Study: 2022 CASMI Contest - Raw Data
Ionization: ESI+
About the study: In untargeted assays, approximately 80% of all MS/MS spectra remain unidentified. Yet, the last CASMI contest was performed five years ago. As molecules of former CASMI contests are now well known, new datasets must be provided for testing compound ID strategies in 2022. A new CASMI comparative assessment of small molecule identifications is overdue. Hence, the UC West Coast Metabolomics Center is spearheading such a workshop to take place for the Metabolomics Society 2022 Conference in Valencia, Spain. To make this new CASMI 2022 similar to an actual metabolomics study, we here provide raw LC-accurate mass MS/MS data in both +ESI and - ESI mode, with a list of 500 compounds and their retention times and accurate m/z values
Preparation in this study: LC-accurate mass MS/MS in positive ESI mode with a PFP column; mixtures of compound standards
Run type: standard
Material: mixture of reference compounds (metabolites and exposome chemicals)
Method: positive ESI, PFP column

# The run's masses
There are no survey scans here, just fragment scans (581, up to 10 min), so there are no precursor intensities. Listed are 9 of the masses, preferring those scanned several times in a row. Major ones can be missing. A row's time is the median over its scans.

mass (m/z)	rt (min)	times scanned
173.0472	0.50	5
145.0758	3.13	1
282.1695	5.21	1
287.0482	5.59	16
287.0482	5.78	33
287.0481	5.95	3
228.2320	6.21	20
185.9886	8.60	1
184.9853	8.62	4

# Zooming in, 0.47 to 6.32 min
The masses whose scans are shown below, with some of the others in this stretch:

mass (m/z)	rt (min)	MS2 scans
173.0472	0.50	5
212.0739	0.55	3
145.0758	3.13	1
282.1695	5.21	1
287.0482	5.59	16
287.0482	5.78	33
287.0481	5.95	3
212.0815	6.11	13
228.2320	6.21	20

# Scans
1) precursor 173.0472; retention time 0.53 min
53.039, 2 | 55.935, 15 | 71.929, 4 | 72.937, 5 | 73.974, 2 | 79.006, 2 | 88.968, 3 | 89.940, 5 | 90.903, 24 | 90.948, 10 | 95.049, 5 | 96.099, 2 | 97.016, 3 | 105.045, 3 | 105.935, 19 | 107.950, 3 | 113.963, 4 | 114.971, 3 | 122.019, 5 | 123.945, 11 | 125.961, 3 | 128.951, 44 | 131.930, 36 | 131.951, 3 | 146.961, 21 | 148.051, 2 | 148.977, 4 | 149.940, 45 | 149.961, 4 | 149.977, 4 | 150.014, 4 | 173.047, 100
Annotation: Ion formula C6H10N2O2P+; adduct and structure open. A better scan would help confirm this. Some main peaks are unassigned, so the spectrum may be mixed.

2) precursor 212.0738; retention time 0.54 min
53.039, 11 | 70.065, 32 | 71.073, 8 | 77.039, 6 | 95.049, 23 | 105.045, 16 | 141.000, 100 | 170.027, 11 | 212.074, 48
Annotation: Tentatively 1-(benzenesulfonyl)pyrrolidine, O=S(=O)(c1ccccc1)N1CCCC1 or a related isomer (C10H13NO2S, [M+H]+). Likely class: Benzene and substituted derivatives.
Peaks: m/z 212.074 precursor | m/z 170.027 C7H8NO2S+ (C3H6 lost) | m/z 141.000 C6H5O2S+ (C4H9N lost) | m/z 95.049 C6H7O+ | m/z 77.039 C6H5+ | m/z 70.065 C4H8N+ | m/z 53.039 C4H5+
Chance of each structure for C10H13NO2S [M+H]+: 1-(benzenesulfonyl)pyrrolidine, O=S(=O)(c1ccccc1)N1CCCC1 (0.49) | none of these (0.51)

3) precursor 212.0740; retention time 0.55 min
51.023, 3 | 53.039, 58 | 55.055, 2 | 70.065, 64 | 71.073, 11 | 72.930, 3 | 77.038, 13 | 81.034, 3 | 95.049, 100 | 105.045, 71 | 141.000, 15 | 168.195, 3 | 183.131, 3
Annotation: Tentatively 1-(benzenesulfonyl)pyrrolidine, O=S(=O)(c1ccccc1)N1CCCC1 or a related isomer (C10H13NO2S, [M+H]+). Likely class: Benzene and substituted derivatives.
Peaks: m/z 141.000 C6H5O2S+ (C4H9N lost) | m/z 95.049 C6H7O+ | m/z 77.038 C6H5+ | m/z 70.065 C4H8N+ | m/z 53.039 C4H5+
Chance of each structure for C10H13NO2S [M+H]+: 1-(benzenesulfonyl)pyrrolidine, O=S(=O)(c1ccccc1)N1CCCC1 (0.49) | none of these (0.51)

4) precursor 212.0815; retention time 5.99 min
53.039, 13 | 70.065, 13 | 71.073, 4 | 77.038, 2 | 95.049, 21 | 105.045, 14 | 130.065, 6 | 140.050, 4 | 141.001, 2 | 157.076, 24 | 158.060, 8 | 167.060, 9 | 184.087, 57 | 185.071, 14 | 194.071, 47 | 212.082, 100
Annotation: Ion C12H10N3O+, likely [M+H]+ of C12H9N3O; structure open.
Peaks: m/z 212.082 precursor | m/z 194.071 C12H8N3+ (H2O lost) | m/z 185.071 C11H9N2O+ (HCN lost) | m/z 184.087 C11H10N3+ (CO lost) | m/z 167.060 C11H7N2+ (CH3NO lost) | m/z 158.060 C10H8NO+ (C2H2N2 lost) | m/z 157.076 C10H9N2+ (C2HNO lost) | m/z 140.050 C10H6N+ (C2H4N2O lost) | m/z 130.065 C9H8N+ (C3H2N2O lost) | m/z 105.045 C6H5N2+ | m/z 95.049 C6H7O+ | m/z 53.039 C4H5+
Chance of each structure for C12H9N3O [M+H]+: 3-(1H-imidazol-5-ylmethylidene)-1H-indol-2-one, O=C1Nc2ccccc2C1=Cc1cnc[nH]1 (0.11) | Milrinone, Cc1nc(O)c(C#N)cc1-c1ccncc1 (0.09) | none of these (0.80)

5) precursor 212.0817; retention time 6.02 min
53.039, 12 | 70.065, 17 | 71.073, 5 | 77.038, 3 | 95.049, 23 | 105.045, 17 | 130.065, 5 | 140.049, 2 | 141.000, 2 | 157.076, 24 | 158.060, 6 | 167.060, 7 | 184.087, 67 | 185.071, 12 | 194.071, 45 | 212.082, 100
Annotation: Ion C12H10N3O+, likely [M+H]+ of C12H9N3O; structure open.
Peaks: m/z 212.082 precursor | m/z 194.071 C12H8N3+ (H2O lost) | m/z 185.071 C11H9N2O+ (HCN lost) | m/z 184.087 C11H10N3+ (CO lost) | m/z 167.060 C11H7N2+ (CH3NO lost) | m/z 158.060 C10H8NO+ (C2H2N2 lost) | m/z 157.076 C10H9N2+ (C2HNO lost) | m/z 130.065 C9H8N+ (C3H2N2O lost) | m/z 105.045 C6H5N2+ | m/z 95.049 C6H7O+ | m/z 53.039 C4H5+
Chance of each structure for C12H9N3O [M+H]+: 3-(1H-imidazol-5-ylmethylidene)-1H-indol-2-one, O=C1Nc2ccccc2C1=Cc1cnc[nH]1 (0.11) | Milrinone, Cc1nc(O)c(C#N)cc1-c1ccncc1 (0.09) | none of these (0.80)

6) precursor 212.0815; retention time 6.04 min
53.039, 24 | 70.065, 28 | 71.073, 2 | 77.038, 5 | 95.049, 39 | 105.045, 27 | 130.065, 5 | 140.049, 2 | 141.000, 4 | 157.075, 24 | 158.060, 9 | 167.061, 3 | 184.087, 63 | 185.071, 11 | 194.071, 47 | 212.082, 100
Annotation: Ion C12H10N3O+, likely [M+H]+ of C12H9N3O; structure open.
Peaks: m/z 212.082 precursor | m/z 194.071 C12H8N3+ (H2O lost) | m/z 185.071 C11H9N2O+ (HCN lost) | m/z 184.087 C11H10N3+ (CO lost) | m/z 167.061 C11H7N2+ (CH3NO lost) | m/z 158.060 C10H8NO+ (C2H2N2 lost) | m/z 157.075 C10H9N2+ (C2HNO lost) | m/z 130.065 C9H8N+ (C3H2N2O lost) | m/z 105.045 C6H5N2+ | m/z 95.049 C6H7O+ | m/z 77.038 C6H5+ | m/z 53.039 C4H5+
Chance of each structure for C12H9N3O [M+H]+: 3-(1H-imidazol-5-ylmethylidene)-1H-indol-2-one, O=C1Nc2ccccc2C1=Cc1cnc[nH]1 (0.11) | Milrinone, Cc1nc(O)c(C#N)cc1-c1ccncc1 (0.09) | none of these (0.80)

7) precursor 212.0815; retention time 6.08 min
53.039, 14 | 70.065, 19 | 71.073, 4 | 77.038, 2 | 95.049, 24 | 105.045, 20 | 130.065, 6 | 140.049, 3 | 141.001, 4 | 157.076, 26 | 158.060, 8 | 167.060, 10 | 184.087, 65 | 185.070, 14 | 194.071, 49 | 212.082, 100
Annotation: Ion C12H10N3O+, likely [M+H]+ of C12H9N3O; structure open.
Peaks: m/z 212.082 precursor | m/z 194.071 C12H8N3+ (H2O lost) | m/z 185.070 C11H9N2O+ (HCN lost) | m/z 184.087 C11H10N3+ (CO lost) | m/z 167.060 C11H7N2+ (CH3NO lost) | m/z 158.060 C10H8NO+ (C2H2N2 lost) | m/z 157.076 C10H9N2+ (C2HNO lost) | m/z 140.049 C10H6N+ (C2H4N2O lost) | m/z 130.065 C9H8N+ (C3H2N2O lost) | m/z 105.045 C6H5N2+ | m/z 95.049 C6H7O+ | m/z 53.039 C4H5+
Chance of each structure for C12H9N3O [M+H]+: 3-(1H-imidazol-5-ylmethylidene)-1H-indol-2-one, O=C1Nc2ccccc2C1=Cc1cnc[nH]1 (0.11) | Milrinone, Cc1nc(O)c(C#N)cc1-c1ccncc1 (0.09) | none of these (0.80)

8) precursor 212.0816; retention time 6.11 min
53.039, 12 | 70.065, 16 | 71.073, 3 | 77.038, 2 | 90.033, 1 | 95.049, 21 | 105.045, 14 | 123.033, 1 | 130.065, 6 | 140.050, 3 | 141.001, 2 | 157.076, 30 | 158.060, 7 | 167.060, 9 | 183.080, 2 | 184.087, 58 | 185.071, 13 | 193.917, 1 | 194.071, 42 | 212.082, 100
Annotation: Ion C12H10N3O+, likely [M+H]+ of C12H9N3O; structure open.
Peaks: m/z 212.082 precursor | m/z 194.071 C12H8N3+ (H2O lost) | m/z 185.071 C11H9N2O+ (HCN lost) | m/z 184.087 C11H10N3+ (CO lost) | m/z 167.060 C11H7N2+ (CH3NO lost) | m/z 158.060 C10H8NO+ (C2H2N2 lost) | m/z 157.076 C10H9N2+ (C2HNO lost) | m/z 140.050 C10H6N+ (C2H4N2O lost) | m/z 130.065 C9H8N+ (C3H2N2O lost) | m/z 105.045 C6H5N2+ | m/z 95.049 C6H7O+ | m/z 77.038 C6H5+ | m/z 53.039 C4H5+
Chance of each structure for C12H9N3O [M+H]+: 3-(1H-imidazol-5-ylmethylidene)-1H-indol-2-one, O=C1Nc2ccccc2C1=Cc1cnc[nH]1 (0.11) | Milrinone, Cc1nc(O)c(C#N)cc1-c1ccncc1 (0.09) | none of these (0.80)

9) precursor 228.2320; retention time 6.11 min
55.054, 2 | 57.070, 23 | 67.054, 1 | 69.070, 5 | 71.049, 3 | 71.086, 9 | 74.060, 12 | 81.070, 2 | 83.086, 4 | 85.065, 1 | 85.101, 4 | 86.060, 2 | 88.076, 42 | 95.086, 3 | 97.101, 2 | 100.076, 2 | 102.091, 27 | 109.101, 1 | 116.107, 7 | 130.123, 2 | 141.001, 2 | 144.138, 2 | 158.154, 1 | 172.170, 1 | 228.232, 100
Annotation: [M+H]+ of C14H29NO: Tetradecanamide, CCCCCCCCCCCCCC(N)=O, or an isomer much like it. Likely class: Fatty Acyls.
Peaks: m/z 228.232 precursor | m/z 144.138 C8H18NO+ (C6H12 lost) | m/z 130.123 C7H16NO+ (C7H14 lost) | m/z 116.107 C6H14NO+ | m/z 102.091 C5H12NO+ | m/z 100.076 C5H10NO+ | m/z 97.101 C7H13+ | m/z 95.086 C7H11+ | m/z 88.076 C4H10NO+ | m/z 85.101 C6H13+ | m/z 83.086 C6H11+ | m/z 74.060 C3H8NO+ | m/z 71.086 C5H11+ | m/z 71.049 C4H7O+ | m/z 69.070 C5H9+ | m/z 57.070 C4H9+ | m/z 55.054 C4H7+

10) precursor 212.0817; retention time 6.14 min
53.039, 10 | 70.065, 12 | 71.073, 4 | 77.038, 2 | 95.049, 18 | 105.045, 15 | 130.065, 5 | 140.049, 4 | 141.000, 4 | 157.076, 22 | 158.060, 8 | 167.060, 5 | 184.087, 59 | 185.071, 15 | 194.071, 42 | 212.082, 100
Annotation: Ion C12H10N3O+, likely [M+H]+ of C12H9N3O; structure open.
Peaks: m/z 212.082 precursor | m/z 194.071 C12H8N3+ (H2O lost) | m/z 185.071 C11H9N2O+ (HCN lost) | m/z 184.087 C11H10N3+ (CO lost) | m/z 167.060 C11H7N2+ (CH3NO lost) | m/z 158.060 C10H8NO+ (C2H2N2 lost) | m/z 157.076 C10H9N2+ (C2HNO lost) | m/z 140.049 C10H6N+ (C2H4N2O lost) | m/z 130.065 C9H8N+ (C3H2N2O lost) | m/z 105.045 C6H5N2+ | m/z 95.049 C6H7O+ | m/z 77.038 C6H5+ | m/z 53.039 C4H5+
Chance of each structure for C12H9N3O [M+H]+: 3-(1H-imidazol-5-ylmethylidene)-1H-indol-2-one, O=C1Nc2ccccc2C1=Cc1cnc[nH]1 (0.11) | Milrinone, Cc1nc(O)c(C#N)cc1-c1ccncc1 (0.09) | none of these (0.80)

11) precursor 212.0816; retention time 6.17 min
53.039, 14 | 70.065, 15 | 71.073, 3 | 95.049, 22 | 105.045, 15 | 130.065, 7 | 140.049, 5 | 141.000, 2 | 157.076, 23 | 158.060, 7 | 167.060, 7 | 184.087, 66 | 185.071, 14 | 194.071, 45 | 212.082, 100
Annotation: Ion C12H10N3O+, likely [M+H]+ of C12H9N3O; structure open.
Peaks: m/z 212.082 precursor | m/z 194.071 C12H8N3+ (H2O lost) | m/z 185.071 C11H9N2O+ (HCN lost) | m/z 184.087 C11H10N3+ (CO lost) | m/z 167.060 C11H7N2+ (CH3NO lost) | m/z 158.060 C10H8NO+ (C2H2N2 lost) | m/z 157.076 C10H9N2+ (C2HNO lost) | m/z 140.049 C10H6N+ (C2H4N2O lost) | m/z 130.065 C9H8N+ (C3H2N2O lost) | m/z 105.045 C6H5N2+ | m/z 95.049 C6H7O+ | m/z 53.039 C4H5+
Chance of each structure for C12H9N3O [M+H]+: 3-(1H-imidazol-5-ylmethylidene)-1H-indol-2-one, O=C1Nc2ccccc2C1=Cc1cnc[nH]1 (0.11) | Milrinone, Cc1nc(O)c(C#N)cc1-c1ccncc1 (0.09) | none of these (0.80)

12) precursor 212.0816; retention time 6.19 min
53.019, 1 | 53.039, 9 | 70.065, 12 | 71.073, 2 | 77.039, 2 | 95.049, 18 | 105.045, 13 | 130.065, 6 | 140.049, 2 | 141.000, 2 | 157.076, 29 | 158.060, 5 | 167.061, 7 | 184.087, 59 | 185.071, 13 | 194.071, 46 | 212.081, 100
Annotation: Ion C12H10N3O+, likely [M+H]+ of C12H9N3O; structure open.
Peaks: m/z 212.081 precursor | m/z 194.071 C12H8N3+ (H2O lost) | m/z 185.071 C11H9N2O+ (HCN lost) | m/z 184.087 C11H10N3+ (CO lost) | m/z 167.061 C11H7N2+ (CH3NO lost) | m/z 158.060 C10H8NO+ (C2H2N2 lost) | m/z 157.076 C10H9N2+ (C2HNO lost) | m/z 130.065 C9H8N+ (C3H2N2O lost) | m/z 105.045 C6H5N2+ | m/z 95.049 C6H7O+ | m/z 53.039 C4H5+
Chance of each structure for C12H9N3O [M+H]+: 3-(1H-imidazol-5-ylmethylidene)-1H-indol-2-one, O=C1Nc2ccccc2C1=Cc1cnc[nH]1 (0.11) | Milrinone, Cc1nc(O)c(C#N)cc1-c1ccncc1 (0.09) | none of these (0.80)

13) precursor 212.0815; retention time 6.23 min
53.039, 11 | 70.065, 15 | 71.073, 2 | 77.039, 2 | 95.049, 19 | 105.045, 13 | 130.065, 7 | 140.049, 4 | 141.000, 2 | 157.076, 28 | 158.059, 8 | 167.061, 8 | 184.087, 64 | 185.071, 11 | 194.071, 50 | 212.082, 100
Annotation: Ion C12H10N3O+, likely [M+H]+ of C12H9N3O; structure open.
Peaks: m/z 212.082 precursor | m/z 194.071 C12H8N3+ (H2O lost) | m/z 185.071 C11H9N2O+ (HCN lost) | m/z 184.087 C11H10N3+ (CO lost) | m/z 167.061 C11H7N2+ (CH3NO lost) | m/z 158.059 C10H8NO+ (C2H2N2 lost) | m/z 157.076 C10H9N2+ (C2HNO lost) | m/z 140.049 C10H6N+ (C2H4N2O lost) | m/z 130.065 C9H8N+ (C3H2N2O lost) | m/z 105.045 C6H5N2+ | m/z 95.049 C6H7O+ | m/z 53.039 C4H5+
Chance of each structure for C12H9N3O [M+H]+: 3-(1H-imidazol-5-ylmethylidene)-1H-indol-2-one, O=C1Nc2ccccc2C1=Cc1cnc[nH]1 (0.11) | Milrinone, Cc1nc(O)c(C#N)cc1-c1ccncc1 (0.09) | none of these (0.80)

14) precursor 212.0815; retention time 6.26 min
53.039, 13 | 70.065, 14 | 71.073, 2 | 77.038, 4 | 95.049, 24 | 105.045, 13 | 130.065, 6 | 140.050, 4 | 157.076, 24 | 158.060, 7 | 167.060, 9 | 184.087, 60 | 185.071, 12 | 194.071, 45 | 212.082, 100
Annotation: Ion C12H10N3O+, likely [M+H]+ of C12H9N3O; structure open.
Peaks: m/z 212.082 precursor | m/z 194.071 C12H8N3+ (H2O lost) | m/z 185.071 C11H9N2O+ (HCN lost) | m/z 184.087 C11H10N3+ (CO lost) | m/z 167.060 C11H7N2+ (CH3NO lost) | m/z 158.060 C10H8NO+ (C2H2N2 lost) | m/z 157.076 C10H9N2+ (C2HNO lost) | m/z 140.050 C10H6N+ (C2H4N2O lost) | m/z 130.065 C9H8N+ (C3H2N2O lost) | m/z 105.045 C6H5N2+ | m/z 95.049 C6H7O+ | m/z 77.038 C6H5+ | m/z 53.039 C4H5+
Chance of each structure for C12H9N3O [M+H]+: 3-(1H-imidazol-5-ylmethylidene)-1H-indol-2-one, O=C1Nc2ccccc2C1=Cc1cnc[nH]1 (0.11) | Milrinone, Cc1nc(O)c(C#N)cc1-c1ccncc1 (0.09) | none of these (0.80)

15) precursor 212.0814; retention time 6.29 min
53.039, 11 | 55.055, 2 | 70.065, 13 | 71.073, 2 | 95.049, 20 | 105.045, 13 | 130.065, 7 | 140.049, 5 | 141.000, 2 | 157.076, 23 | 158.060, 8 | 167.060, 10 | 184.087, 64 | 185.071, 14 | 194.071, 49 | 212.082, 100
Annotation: Ion C12H10N3O+, likely [M+H]+ of C12H9N3O; structure open.
Peaks: m/z 212.082 precursor | m/z 194.071 C12H8N3+ (H2O lost) | m/z 185.071 C11H9N2O+ (HCN lost) | m/z 184.087 C11H10N3+ (CO lost) | m/z 167.060 C11H7N2+ (CH3NO lost) | m/z 158.060 C10H8NO+ (C2H2N2 lost) | m/z 157.076 C10H9N2+ (C2HNO lost) | m/z 140.049 C10H6N+ (C2H4N2O lost) | m/z 130.065 C9H8N+ (C3H2N2O lost) | m/z 105.045 C6H5N2+ | m/z 95.049 C6H7O+ | m/z 53.039 C4H5+
Chance of each structure for C12H9N3O [M+H]+: 3-(1H-imidazol-5-ylmethylidene)-1H-indol-2-one, O=C1Nc2ccccc2C1=Cc1cnc[nH]1 (0.11) | Milrinone, Cc1nc(O)c(C#N)cc1-c1ccncc1 (0.09) | none of these (0.80)

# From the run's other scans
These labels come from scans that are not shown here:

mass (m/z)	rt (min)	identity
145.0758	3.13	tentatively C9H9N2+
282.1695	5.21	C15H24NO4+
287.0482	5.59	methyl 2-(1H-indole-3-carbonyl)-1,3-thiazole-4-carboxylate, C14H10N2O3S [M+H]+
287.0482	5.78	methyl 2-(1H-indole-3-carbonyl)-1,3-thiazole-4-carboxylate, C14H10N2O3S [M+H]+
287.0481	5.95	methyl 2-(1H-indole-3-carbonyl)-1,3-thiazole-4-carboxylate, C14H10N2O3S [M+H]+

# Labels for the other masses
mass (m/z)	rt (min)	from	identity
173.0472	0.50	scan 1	probably C6H10N2O2P+ (the spectrum may be mixed)
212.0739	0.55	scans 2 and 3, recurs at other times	tentatively 1-(benzenesulfonyl)pyrrolidine or an isomer, C10H13NO2S [M+H]+ (perhaps background, or a peak's tail)
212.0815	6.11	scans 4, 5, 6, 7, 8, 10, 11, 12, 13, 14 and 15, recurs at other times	probably C12H9N3O [M+H]+ (perhaps background, or a peak's tail)
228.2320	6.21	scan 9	Tetradecanamide or an isomer, C14H29NO [M+H]+, usually a lab contaminant